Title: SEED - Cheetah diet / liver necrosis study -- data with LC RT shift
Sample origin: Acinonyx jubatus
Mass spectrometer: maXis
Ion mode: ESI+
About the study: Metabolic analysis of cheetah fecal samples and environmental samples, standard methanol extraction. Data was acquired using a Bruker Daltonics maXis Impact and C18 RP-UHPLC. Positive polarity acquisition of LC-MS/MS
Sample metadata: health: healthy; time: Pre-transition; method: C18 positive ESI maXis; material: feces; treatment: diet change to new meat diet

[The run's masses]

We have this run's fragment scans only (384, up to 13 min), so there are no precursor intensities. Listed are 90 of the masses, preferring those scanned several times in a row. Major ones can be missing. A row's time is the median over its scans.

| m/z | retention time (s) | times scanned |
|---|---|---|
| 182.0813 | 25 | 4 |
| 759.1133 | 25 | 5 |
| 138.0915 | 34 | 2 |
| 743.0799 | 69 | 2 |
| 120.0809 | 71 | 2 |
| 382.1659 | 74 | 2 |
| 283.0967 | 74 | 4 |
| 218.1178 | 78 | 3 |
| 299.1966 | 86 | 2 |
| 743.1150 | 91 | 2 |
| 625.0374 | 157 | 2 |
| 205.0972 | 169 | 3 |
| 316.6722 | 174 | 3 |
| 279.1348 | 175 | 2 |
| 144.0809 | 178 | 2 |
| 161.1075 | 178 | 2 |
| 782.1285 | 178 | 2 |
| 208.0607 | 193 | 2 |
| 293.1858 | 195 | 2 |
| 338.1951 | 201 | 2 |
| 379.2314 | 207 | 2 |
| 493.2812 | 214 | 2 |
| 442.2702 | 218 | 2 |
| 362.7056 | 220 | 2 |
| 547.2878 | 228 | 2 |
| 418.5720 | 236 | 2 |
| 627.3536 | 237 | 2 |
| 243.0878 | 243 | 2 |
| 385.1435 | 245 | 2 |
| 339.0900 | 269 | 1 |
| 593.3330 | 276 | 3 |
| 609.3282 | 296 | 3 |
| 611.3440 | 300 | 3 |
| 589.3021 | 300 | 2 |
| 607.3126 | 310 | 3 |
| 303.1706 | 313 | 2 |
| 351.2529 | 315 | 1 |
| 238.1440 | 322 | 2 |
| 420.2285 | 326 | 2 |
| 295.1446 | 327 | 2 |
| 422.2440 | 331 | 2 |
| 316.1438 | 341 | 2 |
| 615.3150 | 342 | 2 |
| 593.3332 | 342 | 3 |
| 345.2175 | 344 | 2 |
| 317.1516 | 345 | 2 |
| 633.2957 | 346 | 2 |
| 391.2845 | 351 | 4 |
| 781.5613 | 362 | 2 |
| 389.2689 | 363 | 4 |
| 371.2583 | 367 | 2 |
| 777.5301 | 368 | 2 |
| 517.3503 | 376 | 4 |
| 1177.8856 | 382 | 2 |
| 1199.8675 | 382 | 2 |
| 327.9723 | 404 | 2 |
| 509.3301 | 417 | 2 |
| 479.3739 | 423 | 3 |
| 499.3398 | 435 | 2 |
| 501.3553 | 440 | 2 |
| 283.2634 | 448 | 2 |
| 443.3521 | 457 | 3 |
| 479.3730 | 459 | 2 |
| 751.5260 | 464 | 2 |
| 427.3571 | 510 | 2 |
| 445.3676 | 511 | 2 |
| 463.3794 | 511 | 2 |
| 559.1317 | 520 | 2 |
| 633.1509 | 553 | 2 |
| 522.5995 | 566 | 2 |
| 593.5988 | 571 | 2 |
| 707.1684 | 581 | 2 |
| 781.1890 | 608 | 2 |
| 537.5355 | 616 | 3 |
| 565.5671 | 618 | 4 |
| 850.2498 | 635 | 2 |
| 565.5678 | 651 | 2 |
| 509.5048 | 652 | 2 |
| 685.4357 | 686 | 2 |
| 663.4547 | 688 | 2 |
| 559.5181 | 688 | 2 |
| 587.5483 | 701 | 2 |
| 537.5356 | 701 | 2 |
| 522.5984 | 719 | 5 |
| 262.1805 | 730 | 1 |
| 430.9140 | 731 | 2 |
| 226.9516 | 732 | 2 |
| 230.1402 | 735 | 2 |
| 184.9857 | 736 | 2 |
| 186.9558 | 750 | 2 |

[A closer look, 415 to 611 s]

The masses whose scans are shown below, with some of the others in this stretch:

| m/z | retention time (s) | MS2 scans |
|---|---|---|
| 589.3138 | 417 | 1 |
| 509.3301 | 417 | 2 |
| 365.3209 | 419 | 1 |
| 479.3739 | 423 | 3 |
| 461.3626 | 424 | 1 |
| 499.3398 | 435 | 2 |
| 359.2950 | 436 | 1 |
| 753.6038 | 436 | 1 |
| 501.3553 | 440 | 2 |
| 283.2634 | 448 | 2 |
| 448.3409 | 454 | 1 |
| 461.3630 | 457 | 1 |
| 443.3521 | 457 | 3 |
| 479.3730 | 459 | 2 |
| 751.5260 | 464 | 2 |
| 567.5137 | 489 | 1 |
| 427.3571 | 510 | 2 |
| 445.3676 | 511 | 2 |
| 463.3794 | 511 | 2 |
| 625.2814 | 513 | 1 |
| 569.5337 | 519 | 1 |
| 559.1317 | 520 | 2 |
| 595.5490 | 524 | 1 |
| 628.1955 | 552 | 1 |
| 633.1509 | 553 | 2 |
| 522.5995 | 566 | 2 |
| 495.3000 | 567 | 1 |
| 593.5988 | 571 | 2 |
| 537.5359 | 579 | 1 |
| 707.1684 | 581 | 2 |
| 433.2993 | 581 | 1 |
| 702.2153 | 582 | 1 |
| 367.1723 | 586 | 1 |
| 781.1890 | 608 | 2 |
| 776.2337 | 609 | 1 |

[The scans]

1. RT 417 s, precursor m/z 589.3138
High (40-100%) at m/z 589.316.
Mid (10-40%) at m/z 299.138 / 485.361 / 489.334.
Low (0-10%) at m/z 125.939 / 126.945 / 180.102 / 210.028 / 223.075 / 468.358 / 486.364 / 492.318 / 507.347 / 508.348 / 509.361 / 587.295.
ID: Ion formula probably C34H46NaO7+. This ion alone may not settle the call.

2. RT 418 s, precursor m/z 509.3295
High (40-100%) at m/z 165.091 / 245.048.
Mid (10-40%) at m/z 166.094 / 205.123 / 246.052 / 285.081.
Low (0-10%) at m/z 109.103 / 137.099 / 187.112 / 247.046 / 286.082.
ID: Ion C29H49O5S+, likely [M+H]+ of C29H48O5S; structure open.
Peak assignments:
- 245.048 = C10H13O5S+
- 205.123 = C13H17O2+
- 187.112 = C13H15O+
- 165.091 = C10H13O2+
Possible structures for C29H48O5S [M+H]+ (probability):
- Cc1c(C)c2c(c(C)c1OS(=O)(=O)O)CCC(C)(C=CCC(C)CCCC(C)CCCC(C)C)O2 (in silico) (10%)
- other (90%)

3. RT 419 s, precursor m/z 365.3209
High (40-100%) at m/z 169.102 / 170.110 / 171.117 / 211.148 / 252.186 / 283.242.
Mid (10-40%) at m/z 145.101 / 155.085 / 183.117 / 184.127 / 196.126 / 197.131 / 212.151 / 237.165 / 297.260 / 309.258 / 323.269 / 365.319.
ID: Ion formula probably C27H41+.
Peak assignments:
- 365.319 = C27H41+ (precursor)
- 309.258 = C23H33+
- 283.242 = C21H31+
- 211.148 = C16H19+
- 183.117 = C14H15+
- 171.117 = C13H15+
- 170.110 = C13H14+•
- 169.102 = C13H13+
- 155.085 = C12H11+
- 145.101 = C11H13+
Possible structures (probability):
- Cc1cc2c(c3c1C(C(C)CCCC(C)C)CC3)CCC1CC(O)CCC21C as [M+H-H2O]+ (9%)
- Cc1c2c(cc3c1CCC1(C)C3CCC1C(C)CCCC(C)C)C=CCC2 as [M+H]+ (5%)
- other (86%)

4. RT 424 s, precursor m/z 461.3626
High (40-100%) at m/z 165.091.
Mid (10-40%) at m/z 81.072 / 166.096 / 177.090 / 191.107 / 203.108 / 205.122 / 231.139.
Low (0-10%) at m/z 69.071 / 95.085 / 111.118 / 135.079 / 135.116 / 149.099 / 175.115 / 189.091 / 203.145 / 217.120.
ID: [M+H]+ of C29H48O4; a weak lead is 13'-carboxy-alpha-tocopherol, Cc1c(C)c2c(c(C)c1O)CCC(C)(CCCC(C)CCCC(C)CCCC(C)C(=O)O)O2 or something close to it. Class: Prenol lipids. A better scan would help confirm this.
Peak assignments:
- 231.139 = C15H19O2+
- 205.122 = C13H17O2+
- 203.108 = C13H15O2+
- 191.107 = C12H15O2+
- 189.091 = C12H13O2+
- 177.090 = C11H13O2+
- 165.091 = C10H13O2+
- 95.085 = C7H11+
- 69.071 = C5H9+
Possible structures for C29H48O4 [M+H]+ (probability):
- 13'-carboxy-alpha-tocopherol, Cc1c(C)c2c(c(C)c1O)CCC(C)(CCCC(C)CCCC(C)CCCC(C)C(=O)O)O2 (33%)
- CCCC(Oc1c(C)c(C)c2c(c1C)CCC(C)(CCCC(C)CCCC(C)C)O2)C(=O)O (3%)
- Cc1c(C)c2c(c(C)c1O)CCC(C)(CCCC(C)CCCC(CCCC(C)C)C(=O)O)O2 (in silico) (3%)
- other (61%)

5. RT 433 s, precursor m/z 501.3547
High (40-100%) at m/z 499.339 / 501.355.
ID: Ion formula probably C29H50NaO5+. A better scan would help confirm this.

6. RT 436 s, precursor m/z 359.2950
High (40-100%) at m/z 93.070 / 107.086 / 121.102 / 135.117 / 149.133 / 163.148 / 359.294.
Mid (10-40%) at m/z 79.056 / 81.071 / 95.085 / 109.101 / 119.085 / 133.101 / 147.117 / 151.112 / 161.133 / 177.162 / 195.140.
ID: [M+H-H2O]+ of C24H40O3; a weak lead is Lithocholic acid, CC(CCC(=O)O)C1CCC2C3CCC4CC(O)CCC4(C)C3CCC12C or something close to it. Class: Steroids and steroid derivatives.
Peak assignments:
- 359.294 = C24H39O2+ (precursor)
- 163.148 = C12H19+
- 161.133 = C12H17+
- 151.112 = C10H15O+
- 149.133 = C11H17+
- 147.117 = C11H15+
- 135.117 = C10H15+
- 133.101 = C10H13+
- 121.102 = C9H13+
- 119.085 = C9H11+
- 109.101 = C8H13+
- 107.086 = C8H11+
- 95.085 = C7H11+
- 93.070 = C7H9+
- 81.071 = C6H9+
Possible structures for C24H40O3 [M+H-H2O]+ (probability):
- Lithocholic acid, CC(CCC(=O)O)C1CCC2C3CCC4CC(O)CCC4(C)C3CCC12C (47%)
- CC(CCC(=O)O)C1CCC2C3CCC4CCCC(O)C4(C)C3CCC12C (4%)
- CC(CCC1CCC2C3CCC4CC(O)CCC4(C)C3CCC12C)C(=O)O (3%)
- other (46%)

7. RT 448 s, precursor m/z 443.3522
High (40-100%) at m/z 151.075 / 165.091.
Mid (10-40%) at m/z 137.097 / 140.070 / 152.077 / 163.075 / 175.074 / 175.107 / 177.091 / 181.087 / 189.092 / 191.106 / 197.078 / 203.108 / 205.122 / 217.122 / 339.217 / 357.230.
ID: Composition C29H47O3+; not identified further. Class: Prenol lipids. A better scan would help confirm this.
Peak assignments:
- 217.122 = C14H17O2+
- 191.106 = C12H15O2+
- 181.087 = C10H13O3+
- 177.091 = C11H13O2+
- 165.091 = C10H13O2+
- 163.075 = C10H11O2+
- 151.075 = C9H11O2+
- 137.097 = C9H13O+
Possible structures for C29H46O3 [M+H]+ (probability):
- CC(C)=CCCC(C)=CCCC(C)=CCCC(C)(O)CCc1c(C)c(O)c(C)c(C)c1O (13%)
- CC(C)=CCCC(C)=CCCC(C)=CCCC(C)(O)CCc1c(C)c(C)c(O)c(O)c1C (12%)
- CCC(C)=CCCC(C)=CCCC(C)=CCC(C)(O)CCc1c(C)c(O)c(C)c(C)c1O (4%)
- other (71%)

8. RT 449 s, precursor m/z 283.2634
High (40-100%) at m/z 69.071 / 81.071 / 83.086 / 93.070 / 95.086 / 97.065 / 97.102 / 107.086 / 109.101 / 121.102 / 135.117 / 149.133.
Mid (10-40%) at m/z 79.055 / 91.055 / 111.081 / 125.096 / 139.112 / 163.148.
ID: Ion C18H35O2+, likely [M+H]+ of C18H34O2; structure open.
Peak assignments:
- 149.133 = C11H17+
- 139.112 = C9H15O+
- 135.117 = C10H15+
- 125.096 = C8H13O+
- 121.102 = C9H13+
- 111.081 = C7H11O+
- 109.101 = C8H13+
- 107.086 = C8H11+
- 97.102 = C7H13+
- 97.065 = C6H9O+
- 95.086 = C7H11+
- 93.070 = C7H9+
- 91.055 = C7H7+
- 83.086 = C6H11+
- 81.071 = C6H9+
- 79.055 = C6H7+
- 69.071 = C5H9+

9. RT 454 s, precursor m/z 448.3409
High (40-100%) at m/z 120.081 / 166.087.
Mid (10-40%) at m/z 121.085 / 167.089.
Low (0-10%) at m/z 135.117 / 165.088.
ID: Composition C27H46NO4+; not identified further. Class: Carboxylic acids and derivatives.
Peak assignments:
- 166.087 = C9H12NO2+
- 135.117 = C10H15+
- 120.081 = C8H10N+

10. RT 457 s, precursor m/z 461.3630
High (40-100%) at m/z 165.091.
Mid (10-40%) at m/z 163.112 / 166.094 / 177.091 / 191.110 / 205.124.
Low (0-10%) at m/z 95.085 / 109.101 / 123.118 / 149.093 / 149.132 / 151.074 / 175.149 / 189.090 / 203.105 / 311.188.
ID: Ion C29H49O4+, likely [M+H]+ of C29H48O4; structure open. Class: Prenol lipids.
Peak assignments:
- 177.091 = C11H13O2+
- 175.149 = C13H19+
- 165.091 = C10H13O2+
- 163.112 = C11H15O+
- 149.132 = C11H17+
- 123.118 = C9H15+
- 109.101 = C8H13+
Possible structures for C29H48O4 [M+H]+ (probability):
- 13'-carboxy-alpha-tocopherol, Cc1c(C)c2c(c(C)c1O)CCC(C)(CCCC(C)CCCC(C)CCCC(C)C(=O)O)O2 (47%)
- Cc1c(O)cc2c(c1C)OC(C)(CCCC(C)C(CCC(C)CCCC(C)C)C(=O)O)CC2 (5%)
- other (48%)

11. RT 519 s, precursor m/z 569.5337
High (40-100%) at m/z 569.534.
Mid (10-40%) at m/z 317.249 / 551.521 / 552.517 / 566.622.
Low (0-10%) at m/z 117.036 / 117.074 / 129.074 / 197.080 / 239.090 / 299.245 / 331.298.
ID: Reads as inorganic or metal-containing ion. A better scan would help confirm this.

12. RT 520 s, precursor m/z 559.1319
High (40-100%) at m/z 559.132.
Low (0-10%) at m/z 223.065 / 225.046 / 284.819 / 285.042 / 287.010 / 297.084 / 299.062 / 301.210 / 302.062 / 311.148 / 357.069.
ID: Reads as siloxane background ion. A better scan would help confirm this.

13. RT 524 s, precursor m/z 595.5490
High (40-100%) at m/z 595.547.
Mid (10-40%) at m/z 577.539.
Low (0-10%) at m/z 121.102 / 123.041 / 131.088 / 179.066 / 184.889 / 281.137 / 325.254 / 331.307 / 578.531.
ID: Precursor loses H2O to 577.539. Low-mass fragments fit 121.102 C9H13+.

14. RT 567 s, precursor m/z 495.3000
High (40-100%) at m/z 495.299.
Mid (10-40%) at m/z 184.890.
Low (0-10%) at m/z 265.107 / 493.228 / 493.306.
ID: Ion formula probably C33H39N2O2+. A better scan would help confirm this.

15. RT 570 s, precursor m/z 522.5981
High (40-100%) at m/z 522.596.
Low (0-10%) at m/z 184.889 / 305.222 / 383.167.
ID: Ion formula probably C36H76N+.

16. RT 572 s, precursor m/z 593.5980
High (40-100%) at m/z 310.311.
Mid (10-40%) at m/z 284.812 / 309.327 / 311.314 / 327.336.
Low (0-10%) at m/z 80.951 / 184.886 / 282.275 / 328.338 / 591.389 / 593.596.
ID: Ion formula probably C38H77N2O2+. The call may need more than this one scan.
Peak assignments:
- 593.596 = C38H77N2O2+ (precursor)
- 310.311 = C20H40NO+
- 309.327 = C20H41N2+
Possible structures for C38H76N2O2 [M+H]+ (probability):
- CCCCCCCCCCCCCCCCCC(=O)NCCNC(=O)CCCCCCCCCCCCCCCCC (41%)
- other (59%)

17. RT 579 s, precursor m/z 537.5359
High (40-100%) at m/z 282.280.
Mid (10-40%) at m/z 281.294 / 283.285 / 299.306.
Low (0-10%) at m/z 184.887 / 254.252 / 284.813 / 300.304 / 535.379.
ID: [M+H]+ of C34H68N2O2; a weak lead is N-[2-(hexadecanoylamino)ethyl]hexadecanamide, CCCCCCCCCCCCCCCC(=O)NCCNC(=O)CCCCCCCCCCCCCCC or something close to it. Class: Fatty Acyls. A better scan would help confirm this.
Peak assignments:
- 299.306 = C18H39N2O+
- 282.280 = C18H36NO+

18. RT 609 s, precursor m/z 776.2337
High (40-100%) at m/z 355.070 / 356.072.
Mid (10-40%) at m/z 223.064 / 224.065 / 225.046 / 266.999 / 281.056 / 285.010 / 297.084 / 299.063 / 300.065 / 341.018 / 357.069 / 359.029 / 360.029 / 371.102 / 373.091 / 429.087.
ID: Reads as siloxane background ion.

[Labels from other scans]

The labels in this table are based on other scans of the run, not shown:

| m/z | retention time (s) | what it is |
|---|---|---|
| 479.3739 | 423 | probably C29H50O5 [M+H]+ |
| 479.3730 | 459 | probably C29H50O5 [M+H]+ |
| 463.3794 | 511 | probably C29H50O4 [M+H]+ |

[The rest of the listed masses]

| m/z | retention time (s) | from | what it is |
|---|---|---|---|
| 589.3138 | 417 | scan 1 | tentatively C34H46NaO7+ |
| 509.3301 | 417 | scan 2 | probably C29H48O5S [M+H]+ |
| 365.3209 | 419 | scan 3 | tentatively C27H41+ |
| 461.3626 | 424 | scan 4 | tentatively 13'-carboxy-alpha-tocopherol or an isomer, C29H48O4 [M+H]+ |
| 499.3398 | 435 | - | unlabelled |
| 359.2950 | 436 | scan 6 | tentatively Lithocholic acid or an isomer, C24H40O3 [M+H-H2O]+ |
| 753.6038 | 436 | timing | probably [2M+H]+ of the molecule that gives 359.2950 (tentatively Lithocholic acid or an isomer) |
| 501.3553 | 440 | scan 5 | tentatively C29H50NaO5+ |
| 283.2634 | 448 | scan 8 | probably C18H34O2 [M+H]+ |
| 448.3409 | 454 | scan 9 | C27H46NO4+ |
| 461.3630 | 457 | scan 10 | probably C29H48O4 [M+H]+ |
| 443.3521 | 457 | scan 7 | probably C29H47O3+ |
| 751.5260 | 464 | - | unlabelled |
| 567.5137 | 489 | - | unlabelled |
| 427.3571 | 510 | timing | probably [M+H-2H2O]+ of the molecule that gives 463.3794 (C29H50O4) |
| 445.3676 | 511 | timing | probably [M+H-H2O]+ of the molecule that gives 463.3794 (C29H50O4) |
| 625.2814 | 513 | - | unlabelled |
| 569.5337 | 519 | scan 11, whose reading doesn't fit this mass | unlabelled |
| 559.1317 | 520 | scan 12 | probably a siloxane background ion |
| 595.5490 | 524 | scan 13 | unlabelled |
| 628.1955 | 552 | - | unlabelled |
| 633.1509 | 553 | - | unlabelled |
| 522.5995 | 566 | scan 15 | tentatively C36H76N+ |
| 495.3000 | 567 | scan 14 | tentatively C33H39N2O2+ |
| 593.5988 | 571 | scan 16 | tentatively C38H77N2O2+ |
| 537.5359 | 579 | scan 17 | tentatively N-[2-(hexadecanoylamino)ethyl]hexadecanamide or an isomer, C34H68N2O2 [M+H]+, usually a lab contaminant |
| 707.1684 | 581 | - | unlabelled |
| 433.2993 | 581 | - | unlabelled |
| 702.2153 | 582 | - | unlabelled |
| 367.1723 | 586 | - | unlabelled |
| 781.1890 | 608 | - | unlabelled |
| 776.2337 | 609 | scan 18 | probably a siloxane background ion |

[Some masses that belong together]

- At 436 s, 2 masses probably come from one molecule, tentatively Lithocholic acid or an isomer (C24H40O3): 359.2950 [M+H-H2O]+ and 753.6038 [2M+H]+.
- At 511 s, 3 masses probably come from one molecule, C29H50O4: 463.3794 [M+H]+, 445.3676 [M+H-H2O]+ and 427.3571 [M+H-2H2O]+.